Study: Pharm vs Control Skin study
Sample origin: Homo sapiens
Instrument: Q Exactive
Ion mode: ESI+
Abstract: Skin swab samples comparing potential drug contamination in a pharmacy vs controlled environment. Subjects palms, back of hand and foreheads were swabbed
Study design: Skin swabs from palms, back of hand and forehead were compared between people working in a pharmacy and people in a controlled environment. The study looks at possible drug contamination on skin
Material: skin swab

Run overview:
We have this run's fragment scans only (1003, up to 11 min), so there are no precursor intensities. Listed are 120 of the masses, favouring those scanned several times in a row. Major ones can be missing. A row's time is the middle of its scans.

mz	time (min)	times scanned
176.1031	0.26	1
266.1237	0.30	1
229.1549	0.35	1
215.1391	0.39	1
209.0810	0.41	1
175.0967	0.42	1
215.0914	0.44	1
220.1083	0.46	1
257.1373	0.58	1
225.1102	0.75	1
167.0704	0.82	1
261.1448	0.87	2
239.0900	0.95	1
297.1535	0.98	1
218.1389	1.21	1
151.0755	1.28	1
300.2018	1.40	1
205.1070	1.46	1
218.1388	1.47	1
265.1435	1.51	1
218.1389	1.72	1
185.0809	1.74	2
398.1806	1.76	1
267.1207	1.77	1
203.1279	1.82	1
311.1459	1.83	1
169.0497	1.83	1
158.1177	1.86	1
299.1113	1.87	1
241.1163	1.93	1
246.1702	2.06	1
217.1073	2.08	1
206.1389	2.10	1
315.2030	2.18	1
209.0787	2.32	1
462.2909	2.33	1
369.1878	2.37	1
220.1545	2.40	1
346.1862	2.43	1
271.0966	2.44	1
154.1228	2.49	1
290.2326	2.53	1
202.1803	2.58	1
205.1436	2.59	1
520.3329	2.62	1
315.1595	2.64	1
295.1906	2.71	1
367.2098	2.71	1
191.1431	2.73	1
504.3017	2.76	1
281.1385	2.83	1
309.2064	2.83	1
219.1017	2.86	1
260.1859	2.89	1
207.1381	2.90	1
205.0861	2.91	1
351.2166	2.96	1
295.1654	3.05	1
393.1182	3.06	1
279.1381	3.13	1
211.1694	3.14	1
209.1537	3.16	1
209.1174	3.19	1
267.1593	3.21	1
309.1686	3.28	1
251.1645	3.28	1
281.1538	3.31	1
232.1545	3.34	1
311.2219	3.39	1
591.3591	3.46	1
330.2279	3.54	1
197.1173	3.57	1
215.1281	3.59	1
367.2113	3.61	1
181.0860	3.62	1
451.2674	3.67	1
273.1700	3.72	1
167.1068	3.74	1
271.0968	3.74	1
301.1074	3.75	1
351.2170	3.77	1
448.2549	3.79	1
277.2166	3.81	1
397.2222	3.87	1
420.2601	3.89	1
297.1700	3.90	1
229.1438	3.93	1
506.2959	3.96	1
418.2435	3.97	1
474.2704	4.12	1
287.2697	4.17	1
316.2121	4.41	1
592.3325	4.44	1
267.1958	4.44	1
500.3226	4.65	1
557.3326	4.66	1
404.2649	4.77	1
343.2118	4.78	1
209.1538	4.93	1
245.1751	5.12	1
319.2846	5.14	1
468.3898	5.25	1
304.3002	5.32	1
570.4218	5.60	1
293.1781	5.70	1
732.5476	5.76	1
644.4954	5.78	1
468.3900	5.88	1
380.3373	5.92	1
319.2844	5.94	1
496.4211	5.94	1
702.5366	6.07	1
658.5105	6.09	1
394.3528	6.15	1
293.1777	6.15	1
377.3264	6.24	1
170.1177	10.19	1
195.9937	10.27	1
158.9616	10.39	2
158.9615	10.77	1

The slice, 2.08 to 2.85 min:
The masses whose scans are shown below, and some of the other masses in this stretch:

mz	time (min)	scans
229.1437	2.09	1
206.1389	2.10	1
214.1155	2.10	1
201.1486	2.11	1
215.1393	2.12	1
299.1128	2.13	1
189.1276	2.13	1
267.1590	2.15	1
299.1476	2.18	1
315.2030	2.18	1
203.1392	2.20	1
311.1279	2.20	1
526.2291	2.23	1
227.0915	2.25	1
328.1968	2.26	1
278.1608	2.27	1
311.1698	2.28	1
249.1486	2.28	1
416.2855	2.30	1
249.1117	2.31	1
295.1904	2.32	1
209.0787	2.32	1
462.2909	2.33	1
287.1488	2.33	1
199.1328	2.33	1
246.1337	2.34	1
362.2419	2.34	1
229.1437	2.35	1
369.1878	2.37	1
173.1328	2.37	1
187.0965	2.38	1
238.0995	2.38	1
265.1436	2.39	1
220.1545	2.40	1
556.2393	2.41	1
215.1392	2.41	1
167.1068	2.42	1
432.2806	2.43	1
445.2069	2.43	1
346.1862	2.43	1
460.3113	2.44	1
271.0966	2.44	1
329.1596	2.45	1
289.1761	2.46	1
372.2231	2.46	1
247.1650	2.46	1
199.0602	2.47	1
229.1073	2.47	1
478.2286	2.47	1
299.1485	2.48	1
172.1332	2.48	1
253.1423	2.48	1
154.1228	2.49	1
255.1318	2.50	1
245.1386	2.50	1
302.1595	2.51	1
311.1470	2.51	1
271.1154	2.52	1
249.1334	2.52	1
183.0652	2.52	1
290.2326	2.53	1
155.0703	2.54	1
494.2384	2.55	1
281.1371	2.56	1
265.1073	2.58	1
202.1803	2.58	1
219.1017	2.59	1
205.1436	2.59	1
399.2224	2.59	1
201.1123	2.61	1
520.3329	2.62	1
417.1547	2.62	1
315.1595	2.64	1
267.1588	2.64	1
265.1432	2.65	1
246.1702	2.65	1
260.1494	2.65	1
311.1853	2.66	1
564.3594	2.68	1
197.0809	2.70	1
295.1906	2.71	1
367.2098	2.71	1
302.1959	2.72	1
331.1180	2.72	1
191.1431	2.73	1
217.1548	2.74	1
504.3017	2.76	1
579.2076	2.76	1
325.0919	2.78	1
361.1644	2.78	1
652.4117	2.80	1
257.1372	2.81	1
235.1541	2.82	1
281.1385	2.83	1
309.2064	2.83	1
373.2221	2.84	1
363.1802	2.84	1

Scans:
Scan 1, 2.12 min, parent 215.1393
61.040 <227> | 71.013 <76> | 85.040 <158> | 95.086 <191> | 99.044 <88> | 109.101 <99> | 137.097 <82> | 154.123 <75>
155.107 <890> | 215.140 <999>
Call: Tentatively Dethiobiotin, CC1NC(=O)NC1CCCCCC(=O)O (C10H18N2O3, [M+H]+). (p = 0.58).
Peak formulas, by exact mass: 215.140 C10H19N2O3+ precursor; 155.107 C9H15O2+ (CH4N2O lost); 154.123 C9H16NO+ (CH3NO2 lost); 137.097 C9H13O+ (CH6N2O2 lost); 109.101 C8H13+; 99.044 C5H7O2+; 95.086 C7H11+; 85.040 C3H5N2O+; 71.013 C3H3O2+
Candidates for C10H18N2O3 [M+H]+, with the chance of each: Dethiobiotin, CC1NC(=O)NC1CCCCCC(=O)O 0.58; not listed 0.42

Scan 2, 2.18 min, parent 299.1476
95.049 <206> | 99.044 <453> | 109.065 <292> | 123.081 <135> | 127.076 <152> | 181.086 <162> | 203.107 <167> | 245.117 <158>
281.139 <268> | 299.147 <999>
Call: Tentative composition C13H24NaO6+. A better scan would help confirm this. (p = 0.60).
Peak formulas, by exact mass: 299.147 C13H24NaO6+ precursor; 203.107 C13H15O2+; 181.086 C10H13O3+; 127.076 C7H11O2+; 123.081 C8H11O+; 109.065 C7H9O+; 99.044 C5H7O2+; 95.049 C6H7O+

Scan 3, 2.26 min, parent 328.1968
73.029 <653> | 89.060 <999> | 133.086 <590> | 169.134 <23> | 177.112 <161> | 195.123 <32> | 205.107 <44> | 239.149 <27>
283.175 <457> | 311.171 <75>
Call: Likely O=COCCOCCOCCOCCOCCOCCO (C13H26O8, [M+NH4]+). (p = 0.75).
Peak formulas, by exact mass: 311.171 C13H27O8+ (NH3 lost); 283.175 C12H27O7+ (CH3NO lost); 177.112 C8H17O4+ (piece *CCOCCOCCOCCO); 133.086 C6H13O3+ (piece *CCOCCOCCO); 89.060 C4H9O2+ (piece *CCOCCO); 73.029 C3H5O2+
Candidates for C13H26O8 [M+NH4]+, with the chance of each: O=COCCOCCOCCOCCOCCOCCO 0.75; not listed 0.25

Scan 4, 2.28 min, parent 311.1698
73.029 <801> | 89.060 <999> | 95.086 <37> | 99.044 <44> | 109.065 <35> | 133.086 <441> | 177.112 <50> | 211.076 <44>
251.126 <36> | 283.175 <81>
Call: Comes out with scan 3, and together they fit one molecule, C13H26O8, as [M+NH4]+ there and [M+H]+ here. Tentatively O=COCCOCCOCCOCCOCCOCCO (C13H26O8, [M+H]+). (p = 0.69).
Peak formulas, by exact mass: 283.175 C12H27O7+ (CO lost); 177.112 C8H17O4+; 133.086 C6H13O3+; 99.044 C5H7O2+; 89.060 C4H9O2+; 73.029 C3H5O2+
Candidates for C13H26O8 [M+H]+, with the chance of each: O=COCCOCCOCCOCCOCCOCCO 0.69; O=C(O)CCOCCOCCOCCOCCOCCO 0.03; not listed 0.28

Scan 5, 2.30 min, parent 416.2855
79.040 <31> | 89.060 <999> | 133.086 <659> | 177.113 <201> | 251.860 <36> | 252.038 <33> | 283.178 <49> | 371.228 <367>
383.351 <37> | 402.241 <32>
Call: Ion C18H42NO9+, likely [M+NH4]+ of C18H38O9; structure open. (p = 0.82).
Peak formulas, by exact mass: 371.228 C16H35O9+ (C2H7N lost); 177.113 C8H17O4+; 133.086 C6H13O3+; 89.060 C4H9O2+
Candidates for C18H38O9 [M+NH4]+, with the chance of each: 3,6,9,12,15,18,21,24-octaoxahexacosan-1-ol, CCOCCOCCOCCOCCOCCOCCOCCOCCO 0.41; not listed 0.59

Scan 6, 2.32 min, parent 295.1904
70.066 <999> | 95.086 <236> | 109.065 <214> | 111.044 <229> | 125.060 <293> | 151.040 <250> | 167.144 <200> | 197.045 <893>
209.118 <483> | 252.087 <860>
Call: Low-mass fragments fit 125.060 C7H9O2+, 111.044 C6H7O2+, 109.065 C7H9O+, 95.086 C7H11+, 70.066 C4H8N+. Possible markers: 70.066 (proline immonium). Formula: undetermined. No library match.

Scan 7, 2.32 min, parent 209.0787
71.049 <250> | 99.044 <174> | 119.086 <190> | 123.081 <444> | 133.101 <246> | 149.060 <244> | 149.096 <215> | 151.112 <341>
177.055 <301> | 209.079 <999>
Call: Ion C9H14NaO4+, likely [M+Na]+ of C9H14O4; structure open. Another ion of the same compound would help confirm this. (p = 0.79).
Peak formulas, by exact mass: 209.079 C9H14NaO4+ precursor; 149.060 C9H9O2+; 123.081 C8H11O+ (CH3NaO3 lost); 99.044 C5H7O2+; 71.049 C4H7O+

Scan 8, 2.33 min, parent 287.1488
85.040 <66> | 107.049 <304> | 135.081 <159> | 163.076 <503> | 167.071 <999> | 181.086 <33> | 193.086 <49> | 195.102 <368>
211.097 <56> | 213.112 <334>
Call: Tentatively COc1cc(CCCO)cc(OC)c1OC(CO)CO (C14H22O6, [M+H]+). (p = 0.67). Class: Benzene and substituted derivatives.
Peak formulas, by exact mass: 213.112 C11H17O4+ (C3H6O2 lost); 211.097 C11H15O4+ (C3H8O2 lost); 195.102 C11H15O3+ (C3H8O3 lost); 193.086 C11H13O3+; 167.071 C9H11O3+; 135.081 C9H11O+; 107.049 C7H7O+
Candidates for C14H22O6 [M+H]+, with the chance of each: COc1cc(CCCO)cc(OC)c1OC(CO)CO 0.67; not listed 0.33

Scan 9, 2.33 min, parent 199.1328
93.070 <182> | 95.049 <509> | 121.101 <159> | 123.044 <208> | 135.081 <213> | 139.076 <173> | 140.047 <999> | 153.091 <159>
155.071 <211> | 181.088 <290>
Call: Ion C11H19O3+, likely [M+H]+ of C11H18O3; structure open. (p = 0.84).
Peak formulas, by exact mass: 155.071 C8H11O3+ (C3H8 lost); 153.091 C9H13O2+ (C2H6O lost); 139.076 C8H11O2+ (C3H8O lost); 135.081 C9H11O+; 121.101 C9H13+ (C2H6O3 lost); 95.049 C6H7O+; 93.070 C7H9+

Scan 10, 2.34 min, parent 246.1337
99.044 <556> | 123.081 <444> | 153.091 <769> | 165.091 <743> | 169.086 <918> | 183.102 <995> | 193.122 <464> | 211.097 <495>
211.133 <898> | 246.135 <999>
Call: Tentative composition C11H20NO5+. (p = 0.81).
Peak formulas, by exact mass: 246.135 C11H20NO5+ precursor; 211.097 C11H15O4+ (H2O + NH3 lost); 183.102 C10H15O3+ (CH5NO2 lost); 169.086 C9H13O3+ (C2H7NO2 lost); 165.091 C10H13O2+; 153.091 C9H13O2+ (C2H7NO3 lost); 123.081 C8H11O+; 99.044 C5H7O2+

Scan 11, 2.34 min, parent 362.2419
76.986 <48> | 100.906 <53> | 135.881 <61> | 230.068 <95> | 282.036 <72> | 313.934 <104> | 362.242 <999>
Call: Ion formula C18H33N3NaO3+; adduct and structure open. Another ion of the same compound would help confirm this.

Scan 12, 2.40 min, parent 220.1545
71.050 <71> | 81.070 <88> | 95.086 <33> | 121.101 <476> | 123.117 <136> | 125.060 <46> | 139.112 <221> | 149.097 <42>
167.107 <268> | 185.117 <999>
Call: Ion C10H22NO4+, likely [M+NH4]+ of C10H18O4; structure open. (p = 0.98).
Peak formulas, by exact mass: 185.117 C10H17O3+ (H2O + NH3 lost); 167.107 C10H15O2+ (2 H2O + NH3 lost); 149.097 C10H13O+; 139.112 C9H15O+; 125.060 C7H9O2+; 123.117 C9H15+; 121.101 C9H13+; 81.070 C6H9+; 71.050 C4H7O+

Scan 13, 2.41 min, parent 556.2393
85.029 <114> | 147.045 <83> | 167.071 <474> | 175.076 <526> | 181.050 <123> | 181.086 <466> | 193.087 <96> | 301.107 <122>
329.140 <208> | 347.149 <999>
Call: Ion C26H38NO12+, likely [M+NH4]+ of C26H34O12; structure open. (p = 0.96).
Peak formulas, by exact mass: 347.149 C19H23O6+; 329.140 C19H21O5+; 301.107 C17H17O5+; 193.087 C11H13O3+; 181.086 C10H13O3+; 181.050 C9H9O4+; 175.076 C11H11O2+; 167.071 C9H11O3+; 147.045 C9H7O2+; 85.029 C4H5O2+

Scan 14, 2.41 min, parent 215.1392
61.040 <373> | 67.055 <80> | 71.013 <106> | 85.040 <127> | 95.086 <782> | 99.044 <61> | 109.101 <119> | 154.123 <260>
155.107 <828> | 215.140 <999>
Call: Tentatively Dethiobiotin, CC1NC(=O)NC1CCCCCC(=O)O (C10H18N2O3, [M+H]+). (p = 0.59).
Peak formulas, by exact mass: 215.140 C10H19N2O3+ precursor; 155.107 C9H15O2+ (CH4N2O lost); 154.123 C9H16NO+ (CH3NO2 lost); 109.101 C8H13+; 99.044 C5H7O2+; 95.086 C7H11+; 85.040 C3H5N2O+; 71.013 C3H3O2+; 67.055 C5H7+
Candidates for C10H18N2O3 [M+H]+, with the chance of each: Dethiobiotin, CC1NC(=O)NC1CCCCCC(=O)O 0.59; not listed 0.41

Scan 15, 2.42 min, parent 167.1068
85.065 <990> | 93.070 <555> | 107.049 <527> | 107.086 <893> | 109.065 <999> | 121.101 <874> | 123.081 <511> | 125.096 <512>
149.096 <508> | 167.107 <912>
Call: Ion formula C10H15O2+; adduct and structure open. (p = 1.00).
Peak formulas, by exact mass: 167.107 C10H15O2+ precursor; 149.096 C10H13O+ (H2O lost); 125.096 C8H13O+ (C2H2O lost); 123.081 C8H11O+ (C2H4O lost); 121.101 C9H13+ (CH2O2 lost); 109.065 C7H9O+ (C3H6O lost); 107.086 C8H11+ (C2H4O2 lost); 107.049 C7H7O+ (C3H8O lost); 93.070 C7H9+ (C3H6O2 lost); 85.065 C5H9O+ (C5H6O lost)

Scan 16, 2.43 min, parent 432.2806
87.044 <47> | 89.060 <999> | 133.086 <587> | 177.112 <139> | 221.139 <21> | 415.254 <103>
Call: Likely Nonaethylene glycol, OCCOCCOCCOCCOCCOCCOCCOCCOCCO (C18H38O10, [M+NH4]+). (p = 0.88).
Peak formulas, by exact mass: 415.254 C18H39O10+ (NH3 lost); 177.112 C8H17O4+ (piece *CCOCCOCCOCCO); 133.086 C6H13O3+ (piece *CCOCCOCCO); 89.060 C4H9O2+ (piece *CCOCCO); 87.044 C4H7O2+
Candidates for C18H38O10 [M+NH4]+, with the chance of each: Nonaethylene glycol, OCCOCCOCCOCCOCCOCCOCCOCCOCCO 0.88; not listed 0.12

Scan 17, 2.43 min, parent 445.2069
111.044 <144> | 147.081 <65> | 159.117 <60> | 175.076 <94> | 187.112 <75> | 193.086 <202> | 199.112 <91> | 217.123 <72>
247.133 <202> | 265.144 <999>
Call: Level 2: C21H32O10 | [M+H]+ | CC(C=CC1(O)C2(C)COC1(C)CC(OC1OC(CO)C(O)C(O)C1O)C2)=CC(=O)O A positional isomer or stereoisomer could give the same spectrum.
Peak formulas, by exact mass: 265.144 C15H21O4+; 247.133 C15H19O3+; 217.123 C14H17O2+; 199.112 C14H15O+; 193.086 C11H13O3+; 187.112 C13H15O+; 175.076 C11H11O2+; 159.117 C12H15+; 147.081 C10H11O+; 111.044 C6H7O2+

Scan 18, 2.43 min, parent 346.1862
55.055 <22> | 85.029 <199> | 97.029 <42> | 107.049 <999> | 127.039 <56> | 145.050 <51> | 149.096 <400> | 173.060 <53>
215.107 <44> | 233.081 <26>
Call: Likely Rhododendrin, CC(CCc1ccc(O)cc1)OC1OC(CO)C(O)C(O)C1O or a close isomer (C16H24O7, [M+NH4]+). (p = 0.70).
Peak formulas, by exact mass: 215.107 C14H15O2+; 173.060 C11H9O2+; 149.096 C10H13O+; 145.050 C6H9O4+; 127.039 C6H7O3+; 107.049 C7H7O+; 97.029 C5H5O2+; 85.029 C4H5O2+

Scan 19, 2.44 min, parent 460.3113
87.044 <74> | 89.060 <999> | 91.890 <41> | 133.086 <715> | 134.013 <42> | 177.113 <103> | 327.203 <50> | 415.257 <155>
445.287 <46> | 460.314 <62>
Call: Tentatively PEG-10EO, CCOCCOCCOCCOCCOCCOCCOCCOCCOCCO (C20H42O10, [M+NH4]+). (p = 0.53).
Peak formulas, by exact mass: 460.314 C20H46NO10+ precursor; 177.113 C8H17O4+; 133.086 C6H13O3+; 89.060 C4H9O2+; 87.044 C4H7O2+
Candidates for C20H42O10 [M+NH4]+, with the chance of each: PEG-10EO, CCOCCOCCOCCOCCOCCOCCOCCOCCOCCO 0.53; not listed 0.47

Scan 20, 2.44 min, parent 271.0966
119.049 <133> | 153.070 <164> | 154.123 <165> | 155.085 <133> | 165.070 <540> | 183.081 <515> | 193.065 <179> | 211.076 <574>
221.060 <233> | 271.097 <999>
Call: [M+H]+ of C16H14O4; a weak lead is COc1cc(C=Cc2ccc(O)c(C=O)c2)ccc1O or something close to it. (p = 0.50).
Peak formulas, by exact mass: 271.097 C16H15O4+ precursor; 221.060 C15H9O2+; 211.076 C14H11O2+ (C2H4O2 lost); 193.065 C14H9O+ (C2H6O3 lost); 183.081 C13H11O+ (C3H4O3 lost); 165.070 C13H9+; 155.085 C12H11+; 153.070 C12H9+; 119.049 C8H7O+
Candidates for C16H14O4 [M+H]+, with the chance of each: COc1cc(C=Cc2ccc(O)c(C=O)c2)ccc1O 0.12; COc1cc(C=Cc2ccc(O)cc2)cc(C=O)c1O (in silico) 0.05; not listed 0.83

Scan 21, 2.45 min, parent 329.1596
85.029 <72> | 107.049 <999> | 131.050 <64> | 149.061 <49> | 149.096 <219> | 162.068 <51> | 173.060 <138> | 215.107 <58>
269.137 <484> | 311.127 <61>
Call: Elutes with scan 18, and together they fit one molecule, C16H24O7, as [M+NH4]+ there and [M+H]+ here. [M+H]+ of C16H24O7; a weak lead is Rhododendrin, CC(CCc1ccc(O)cc1)OC1OC(CO)C(O)C(O)C1O or something close to it. (p = 0.51).
Peak formulas, by exact mass: 215.107 C14H15O2+; 173.060 C11H9O2+; 149.096 C10H13O+; 149.061 C9H9O2+; 131.050 C9H7O+; 107.049 C7H7O+; 85.029 C4H5O2+
Candidates for C16H24O7 [M+H]+, with the chance of each: Rhododendrin, CC(CCc1ccc(O)cc1)OC1OC(CO)C(O)C(O)C1O 0.38; CC(O)CCc1ccc(OC2OC(CO)C(O)C(O)C2O)cc1 0.06; not listed 0.56

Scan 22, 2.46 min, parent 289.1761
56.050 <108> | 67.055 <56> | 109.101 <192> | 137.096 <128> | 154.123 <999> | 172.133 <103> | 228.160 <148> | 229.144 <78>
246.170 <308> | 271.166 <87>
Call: Ion C13H25N2O5+, likely [M+H]+ of C13H24N2O5; structure open. (p = 0.92).
Peak formulas, by exact mass: 271.166 C13H23N2O4+ (H2O lost); 246.170 C12H24NO4+ (HNCO lost); 229.144 C12H21O4+ (CH4N2O lost); 228.160 C12H22NO3+ (CH3NO2 lost); 172.133 C9H18NO2+; 154.123 C9H16NO+; 137.096 C9H13O+; 109.101 C8H13+; 67.055 C5H7+; 56.050 C3H6N+

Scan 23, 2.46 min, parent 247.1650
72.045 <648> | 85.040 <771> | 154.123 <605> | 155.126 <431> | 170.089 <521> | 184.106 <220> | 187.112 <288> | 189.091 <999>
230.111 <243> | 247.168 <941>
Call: Low-mass fragments fit 154.123 C9H16NO+, 85.040 C3H5N2O+, 72.045 C3H6NO+. Formula: undetermined. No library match.

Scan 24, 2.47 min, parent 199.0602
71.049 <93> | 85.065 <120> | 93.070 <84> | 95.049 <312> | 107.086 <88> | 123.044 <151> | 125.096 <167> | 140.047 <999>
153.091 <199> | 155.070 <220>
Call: Ion C9H11O5+, likely [M+H]+ of C9H10O5; structure open. (p = 0.98). Class: Benzene and substituted derivatives.
Peak formulas, by exact mass: 155.070 C8H11O3+ (CO2 lost); 140.047 C7H8O3+•; 123.044 C7H7O2+ (C2H4O3 lost); 95.049 C6H7O+; 93.070 C7H9+; 85.065 C5H9O+; 71.049 C4H7O+

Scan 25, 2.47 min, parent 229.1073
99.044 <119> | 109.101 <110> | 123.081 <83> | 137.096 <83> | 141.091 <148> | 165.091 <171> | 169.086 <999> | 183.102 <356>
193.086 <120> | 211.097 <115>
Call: Ion C11H17O5+, likely [M+H]+ of C11H16O5; structure open. (p = 0.91).
Peak formulas, by exact mass: 211.097 C11H15O4+ (H2O lost); 193.086 C11H13O3+ (2 H2O lost); 183.102 C10H15O3+ (CH2O2 lost); 169.086 C9H13O3+ (C2H4O2 lost); 165.091 C10H13O2+ (CH2O2 + H2O lost); 141.091 C8H13O2+ (C3H4O3 lost); 137.096 C9H13O+ (C2H4O4 lost); 123.081 C8H11O+; 109.101 C8H13+; 99.044 C5H7O2+

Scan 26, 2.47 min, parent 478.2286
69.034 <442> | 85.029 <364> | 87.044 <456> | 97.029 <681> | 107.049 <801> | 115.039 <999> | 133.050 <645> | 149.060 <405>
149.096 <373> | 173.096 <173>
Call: [M+NH4]+ of C21H32O11; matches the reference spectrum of C(CC(C)OC1OC(COC2OCC(O)(CO)C2O)C(O)C(O)C1O)c1ccc(O)cc1. No standard was run, so an isomer is possible.
Peak formulas, by exact mass: 173.096 C12H13O+; 149.096 C10H13O+; 149.060 C9H9O2+; 133.050 C5H9O4+; 115.039 C5H7O3+; 107.049 C7H7O+; 97.029 C5H5O2+; 87.044 C4H7O2+; 85.029 C4H5O2+; 69.034 C4H5O+

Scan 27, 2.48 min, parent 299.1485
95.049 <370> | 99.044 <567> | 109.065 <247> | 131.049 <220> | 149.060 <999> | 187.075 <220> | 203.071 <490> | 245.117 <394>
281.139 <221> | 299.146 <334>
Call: Tentative composition C15H23O6+. (p = 0.57).
Peak formulas, by exact mass: 299.146 C15H23O6+ precursor; 281.139 C15H21O5+ (H2O lost); 245.117 C15H17O3+ (3 H2O lost); 203.071 C12H11O3+; 187.075 C12H11O2+; 149.060 C9H9O2+; 131.049 C9H7O+; 109.065 C7H9O+; 99.044 C5H7O2+; 95.049 C6H7O+

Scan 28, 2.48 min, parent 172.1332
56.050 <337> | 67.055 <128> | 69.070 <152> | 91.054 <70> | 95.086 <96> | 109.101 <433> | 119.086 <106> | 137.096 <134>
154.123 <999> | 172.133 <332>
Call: Ion C9H18NO2+, likely [M+H]+ of C9H17NO2; structure open. (p = 0.76).
Peak formulas, by exact mass: 172.133 C9H18NO2+ precursor; 154.123 C9H16NO+ (H2O lost); 137.096 C9H13O+ (H2O + NH3 lost); 119.086 C9H11+ (2 H2O + NH3 lost); 109.101 C8H13+ (CH5NO2 lost); 95.086 C7H11+ (C2H7NO2 lost); 91.054 C7H7+; 69.070 C5H9+; 67.055 C5H7+; 56.050 C3H6N+

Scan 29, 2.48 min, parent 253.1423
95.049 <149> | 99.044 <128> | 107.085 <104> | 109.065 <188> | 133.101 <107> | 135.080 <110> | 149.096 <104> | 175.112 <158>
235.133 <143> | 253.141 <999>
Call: Mass differences fit H2O to 235.133, C6H10O4 to 107.085. Low-mass fragments fit 149.096 C10H13O+, 135.080 C9H11O+, 133.101 C10H13+, 109.065 C7H9O+, 107.085 C8H11+, 99.044 C5H7O2+, 95.049 C6H7O+. Formula: undetermined. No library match.

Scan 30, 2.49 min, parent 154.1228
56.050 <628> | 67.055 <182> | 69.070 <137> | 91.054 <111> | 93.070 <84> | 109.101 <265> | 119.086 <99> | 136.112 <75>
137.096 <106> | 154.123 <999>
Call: Comes out with scan 28, and the two masses fit one molecule, C9H17NO2, as [M+H]+ there and [M+H-H2O]+ here. That would make the ion C9H16NO+.
Peak formulas, by exact mass: 154.123 C9H16NO+ precursor; 137.096 C9H13O+ (NH3 lost); 136.112 C9H14N+ (H2O lost); 119.086 C9H11+ (H2O + NH3 lost); 109.101 C8H13+ (CH3NO lost); 93.070 C7H9+ (C2H7NO lost); 91.054 C7H7+; 69.070 C5H9+ (C4H7NO lost); 67.055 C5H7+ (C4H9NO lost); 56.050 C3H6N+ (C6H10O lost)
Candidates for C9H17NO2 [M+H-H2O]+, with the chance of each: gabapentin, NCC1(CC(=O)O)CCCCC1 0.11; 9-iminononanoic acid, N=CCCCCCCCC(=O)O 0.04; not listed 0.85

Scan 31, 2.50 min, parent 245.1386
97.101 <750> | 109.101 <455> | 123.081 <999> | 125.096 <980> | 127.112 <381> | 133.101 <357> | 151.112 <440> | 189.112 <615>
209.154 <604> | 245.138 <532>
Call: C12H21O5+ fits the precursor's mass; [M+H]+ of C12H20O5. Structure not assigned.
Peak formulas, by exact mass: 245.138 C12H21O5+ precursor; 189.112 C9H17O4+ (C3H4O lost); 151.112 C10H15O+ (C2H6O4 lost); 133.101 C10H13+; 127.112 C8H15O+; 125.096 C8H13O+; 123.081 C8H11O+; 109.101 C8H13+; 97.101 C7H13+

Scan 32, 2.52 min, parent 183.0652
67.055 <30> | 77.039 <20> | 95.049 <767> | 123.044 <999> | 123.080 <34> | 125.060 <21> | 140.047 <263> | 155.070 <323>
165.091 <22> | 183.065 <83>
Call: Neutral formula C9H10O4 ([M+H]+); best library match Syringaldehyde, SMILES COc1cc(C=O)cc(OC)c1O.
Peak formulas, by exact mass: 183.065 C9H11O4+ precursor; 155.070 C8H11O3+ (CO lost); 140.047 C7H8O3+•; 123.044 C7H7O2+ (C2H4O2 lost); 95.049 C6H7O+ (C3H4O3 lost); 77.039 C6H5+ phenyl; 67.055 C5H7+

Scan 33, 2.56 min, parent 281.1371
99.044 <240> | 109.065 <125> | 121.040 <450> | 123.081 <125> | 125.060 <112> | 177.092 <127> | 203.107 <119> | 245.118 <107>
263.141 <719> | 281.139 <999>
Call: Low-mass fragments fit 125.060 C7H9O2+, 123.081 C8H11O+, 109.065 C7H9O+, 99.044 C5H7O2+. Formula: undetermined. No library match.

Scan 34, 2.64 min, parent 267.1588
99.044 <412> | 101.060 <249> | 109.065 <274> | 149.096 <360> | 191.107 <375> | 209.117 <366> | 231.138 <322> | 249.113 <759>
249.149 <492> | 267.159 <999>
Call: Tentative composition C15H23O4+. A better scan would help confirm this. (p = 0.84).
Peak formulas, by exact mass: 267.159 C15H23O4+ precursor; 249.149 C15H21O3+ (H2O lost); 231.138 C15H19O2+ (2 H2O lost); 209.117 C12H17O3+ (C3H6O lost); 191.107 C12H15O2+ (C3H8O2 lost); 149.096 C10H13O+; 109.065 C7H9O+; 101.060 C5H9O2+; 99.044 C5H7O2+

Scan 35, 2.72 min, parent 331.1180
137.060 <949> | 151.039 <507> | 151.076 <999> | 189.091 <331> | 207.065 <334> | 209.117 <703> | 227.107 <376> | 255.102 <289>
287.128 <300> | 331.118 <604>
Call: Ion formula C18H19O6+; adduct and structure open. (p = 0.98).
Peak formulas, by exact mass: 331.118 C18H19O6+ precursor; 287.128 C17H19O4+ (CO2 lost); 255.102 C16H15O3+ (C2H4O3 lost); 227.107 C15H15O2+; 207.065 C11H11O4+; 189.091 C12H13O2+; 151.076 C9H11O2+; 151.039 C8H7O3+; 137.060 C8H9O2+

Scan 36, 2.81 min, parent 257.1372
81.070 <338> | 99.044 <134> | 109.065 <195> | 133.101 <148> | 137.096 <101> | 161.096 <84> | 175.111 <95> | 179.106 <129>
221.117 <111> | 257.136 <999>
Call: Mass differences fit 2 H2O to 221.117. Low-mass fragments fit 137.096 C9H13O+, 133.101 C10H13+, 109.065 C7H9O+, 99.044 C5H7O2+, 81.070 C6H9+. Formula: undetermined. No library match.

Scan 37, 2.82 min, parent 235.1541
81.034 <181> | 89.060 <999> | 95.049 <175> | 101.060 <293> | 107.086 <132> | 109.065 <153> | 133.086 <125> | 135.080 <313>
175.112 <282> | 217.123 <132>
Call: Ion C11H23O5+, likely [M+H]+ of C11H22O5; structure open. (p = 0.85).
Peak formulas, by exact mass: 135.080 C9H11O+; 133.086 C6H13O3+; 109.065 C7H9O+; 107.086 C8H11+; 101.060 C5H9O2+; 95.049 C6H7O+; 89.060 C4H9O2+; 81.034 C5H5O+

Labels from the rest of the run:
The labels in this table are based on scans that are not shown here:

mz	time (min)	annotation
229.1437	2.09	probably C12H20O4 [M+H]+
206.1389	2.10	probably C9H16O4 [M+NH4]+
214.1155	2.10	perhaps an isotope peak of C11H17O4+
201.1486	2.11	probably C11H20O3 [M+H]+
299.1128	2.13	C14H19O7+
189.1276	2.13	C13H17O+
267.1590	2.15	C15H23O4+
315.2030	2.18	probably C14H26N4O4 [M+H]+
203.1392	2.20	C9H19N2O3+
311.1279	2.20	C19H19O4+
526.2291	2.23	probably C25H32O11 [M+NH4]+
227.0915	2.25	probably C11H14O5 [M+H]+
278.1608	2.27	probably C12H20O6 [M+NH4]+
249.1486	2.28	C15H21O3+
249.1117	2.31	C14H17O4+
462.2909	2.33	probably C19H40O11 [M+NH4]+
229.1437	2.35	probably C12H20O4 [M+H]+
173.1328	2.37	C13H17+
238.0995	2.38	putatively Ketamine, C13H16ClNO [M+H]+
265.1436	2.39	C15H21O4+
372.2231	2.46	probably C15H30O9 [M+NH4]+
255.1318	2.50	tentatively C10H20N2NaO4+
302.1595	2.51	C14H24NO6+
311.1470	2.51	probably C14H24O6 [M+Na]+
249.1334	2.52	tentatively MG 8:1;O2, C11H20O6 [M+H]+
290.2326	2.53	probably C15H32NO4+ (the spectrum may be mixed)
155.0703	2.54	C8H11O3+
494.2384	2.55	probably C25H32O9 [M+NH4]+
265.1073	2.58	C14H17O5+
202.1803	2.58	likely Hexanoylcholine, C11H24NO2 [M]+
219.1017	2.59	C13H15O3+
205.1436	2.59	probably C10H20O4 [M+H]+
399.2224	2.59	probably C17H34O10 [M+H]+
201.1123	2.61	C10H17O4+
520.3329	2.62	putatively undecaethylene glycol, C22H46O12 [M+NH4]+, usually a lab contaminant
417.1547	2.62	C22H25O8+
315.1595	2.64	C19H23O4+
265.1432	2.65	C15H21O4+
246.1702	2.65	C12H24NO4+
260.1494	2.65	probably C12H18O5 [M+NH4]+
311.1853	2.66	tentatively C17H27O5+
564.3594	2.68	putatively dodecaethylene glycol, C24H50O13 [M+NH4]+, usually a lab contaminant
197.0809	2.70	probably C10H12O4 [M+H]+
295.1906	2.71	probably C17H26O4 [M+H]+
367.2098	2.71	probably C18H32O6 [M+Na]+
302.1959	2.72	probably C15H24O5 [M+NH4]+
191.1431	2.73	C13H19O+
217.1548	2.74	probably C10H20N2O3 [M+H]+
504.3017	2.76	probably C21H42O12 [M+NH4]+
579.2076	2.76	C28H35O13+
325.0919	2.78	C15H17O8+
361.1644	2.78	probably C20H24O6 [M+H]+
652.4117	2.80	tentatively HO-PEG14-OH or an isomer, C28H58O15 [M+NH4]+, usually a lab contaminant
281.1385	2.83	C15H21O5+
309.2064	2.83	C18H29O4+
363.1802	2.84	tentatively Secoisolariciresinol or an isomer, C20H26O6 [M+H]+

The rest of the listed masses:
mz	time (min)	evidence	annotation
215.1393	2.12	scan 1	tentatively Dethiobiotin, C10H18N2O3 [M+H]+
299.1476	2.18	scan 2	tentatively C13H24NaO6+
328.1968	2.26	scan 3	likely O=COCCOCCOCCOCCOCCOCCO, C13H26O8 [M+NH4]+, usually a lab contaminant
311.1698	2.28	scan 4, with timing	probably [M+H]+ of the molecule that gives 328.1968 (likely O=COCCOCCOCCOCCOCCOCCO), usually a lab contaminant
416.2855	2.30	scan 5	probably C18H38O9 [M+NH4]+
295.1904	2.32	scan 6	not assigned
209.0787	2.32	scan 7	probably C9H14O4 [M+Na]+
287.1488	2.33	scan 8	tentatively COc1cc(CCCO)cc(OC)c1OC(CO)CO, C14H22O6 [M+H]+
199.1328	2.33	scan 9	probably C11H18O3 [M+H]+
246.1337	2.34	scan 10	tentatively C11H20NO5+
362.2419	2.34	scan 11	probably C18H33N3NaO3+
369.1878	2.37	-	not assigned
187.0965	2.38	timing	probably [M+H]+ of the molecule that gives 209.0787 (C9H14O4)
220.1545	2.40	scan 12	probably C10H18O4 [M+NH4]+
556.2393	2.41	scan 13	probably C26H34O12 [M+NH4]+
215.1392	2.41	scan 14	tentatively Dethiobiotin, C10H18N2O3 [M+H]+
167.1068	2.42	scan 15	C10H15O2+
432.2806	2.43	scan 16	likely Nonaethylene glycol, C18H38O10 [M+NH4]+, usually a lab contaminant
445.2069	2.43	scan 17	putatively CC(C=CC1(O)C2(C)COC1(C)CC(OC1OC(CO)C(O)C(O)C1O)C2)=CC(=O)O or an isomer, C21H32O10 [M+H]+
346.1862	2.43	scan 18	likely Rhododendrin or an isomer, C16H24O7 [M+NH4]+
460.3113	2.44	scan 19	tentatively PEG-10EO, C20H42O10 [M+NH4]+, usually a lab contaminant
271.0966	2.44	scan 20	tentatively COc1cc(C=Cc2ccc(O)c(C=O)c2)ccc1O or an isomer, C16H14O4 [M+H]+
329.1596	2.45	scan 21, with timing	probably [M+H]+ of the molecule that gives 346.1862 (likely Rhododendrin or an isomer)
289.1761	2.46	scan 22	probably C13H24N2O5 [M+H]+
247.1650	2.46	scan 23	not assigned
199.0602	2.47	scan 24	probably C9H10O5 [M+H]+
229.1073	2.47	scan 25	probably C11H16O5 [M+H]+
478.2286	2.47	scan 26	putatively CC(CCc1ccc(O)cc1)OC1OC(COC2OCC(O)(CO)C2O)C(O)C(O)C1O or an isomer, C21H32O11 [M+NH4]+
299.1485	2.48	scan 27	tentatively C15H23O6+
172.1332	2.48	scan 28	probably C9H17NO2 [M+H]+
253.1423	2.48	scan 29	not assigned
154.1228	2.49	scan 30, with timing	probably [M+H-H2O]+ of the molecule that gives 172.1332 (C9H17NO2)
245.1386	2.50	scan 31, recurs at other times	probably C12H20O5 [M+H]+ (perhaps background, or a peak's tail)
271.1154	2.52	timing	probably [M+Na]+ of the molecule that gives 249.1334 (tentatively MG 8:1;O2)
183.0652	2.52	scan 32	putatively Syringaldehyde, C9H10O4 [M+H]+
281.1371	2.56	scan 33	not assigned
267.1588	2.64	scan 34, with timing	probably [M+H-H2O]+ of the molecule that gives 302.1959 (C15H24O5)
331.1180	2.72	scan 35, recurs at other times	C18H19O6+ (perhaps background, or a peak's tail)
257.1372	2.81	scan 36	not assigned
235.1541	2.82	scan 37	probably C11H22O5 [M+H]+
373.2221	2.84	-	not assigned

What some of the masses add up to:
- At 2.26 min, 2 masses probably come from one molecule, likely O=COCCOCCOCCOCCOCCOCCO (C13H26O8), usually a lab contaminant: 328.1968 [M+NH4]+ and 311.1698 [M+H]+.
- At 2.32 min, 2 masses probably come from one molecule, C9H14O4: 209.0787 [M+Na]+ and 187.0965 [M+H]+.
- At 2.43 min, 2 masses probably come from one molecule, likely Rhododendrin or an isomer (C16H24O7): 346.1862 [M+NH4]+ and 329.1596 [M+H]+.
- At 2.48 min, 2 masses probably come from one molecule, C9H17NO2: 172.1332 [M+H]+ and 154.1228 [M+H-H2O]+.
- At 2.52 min, 2 masses probably come from one molecule, tentatively MG 8:1;O2 (C11H20O6): 249.1334 [M+H]+ and 271.1154 [M+Na]+.
- At 2.72 min, 2 masses probably come from one molecule, C15H24O5: 302.1959 [M+NH4]+ and 267.1588 [M+H-H2O]+.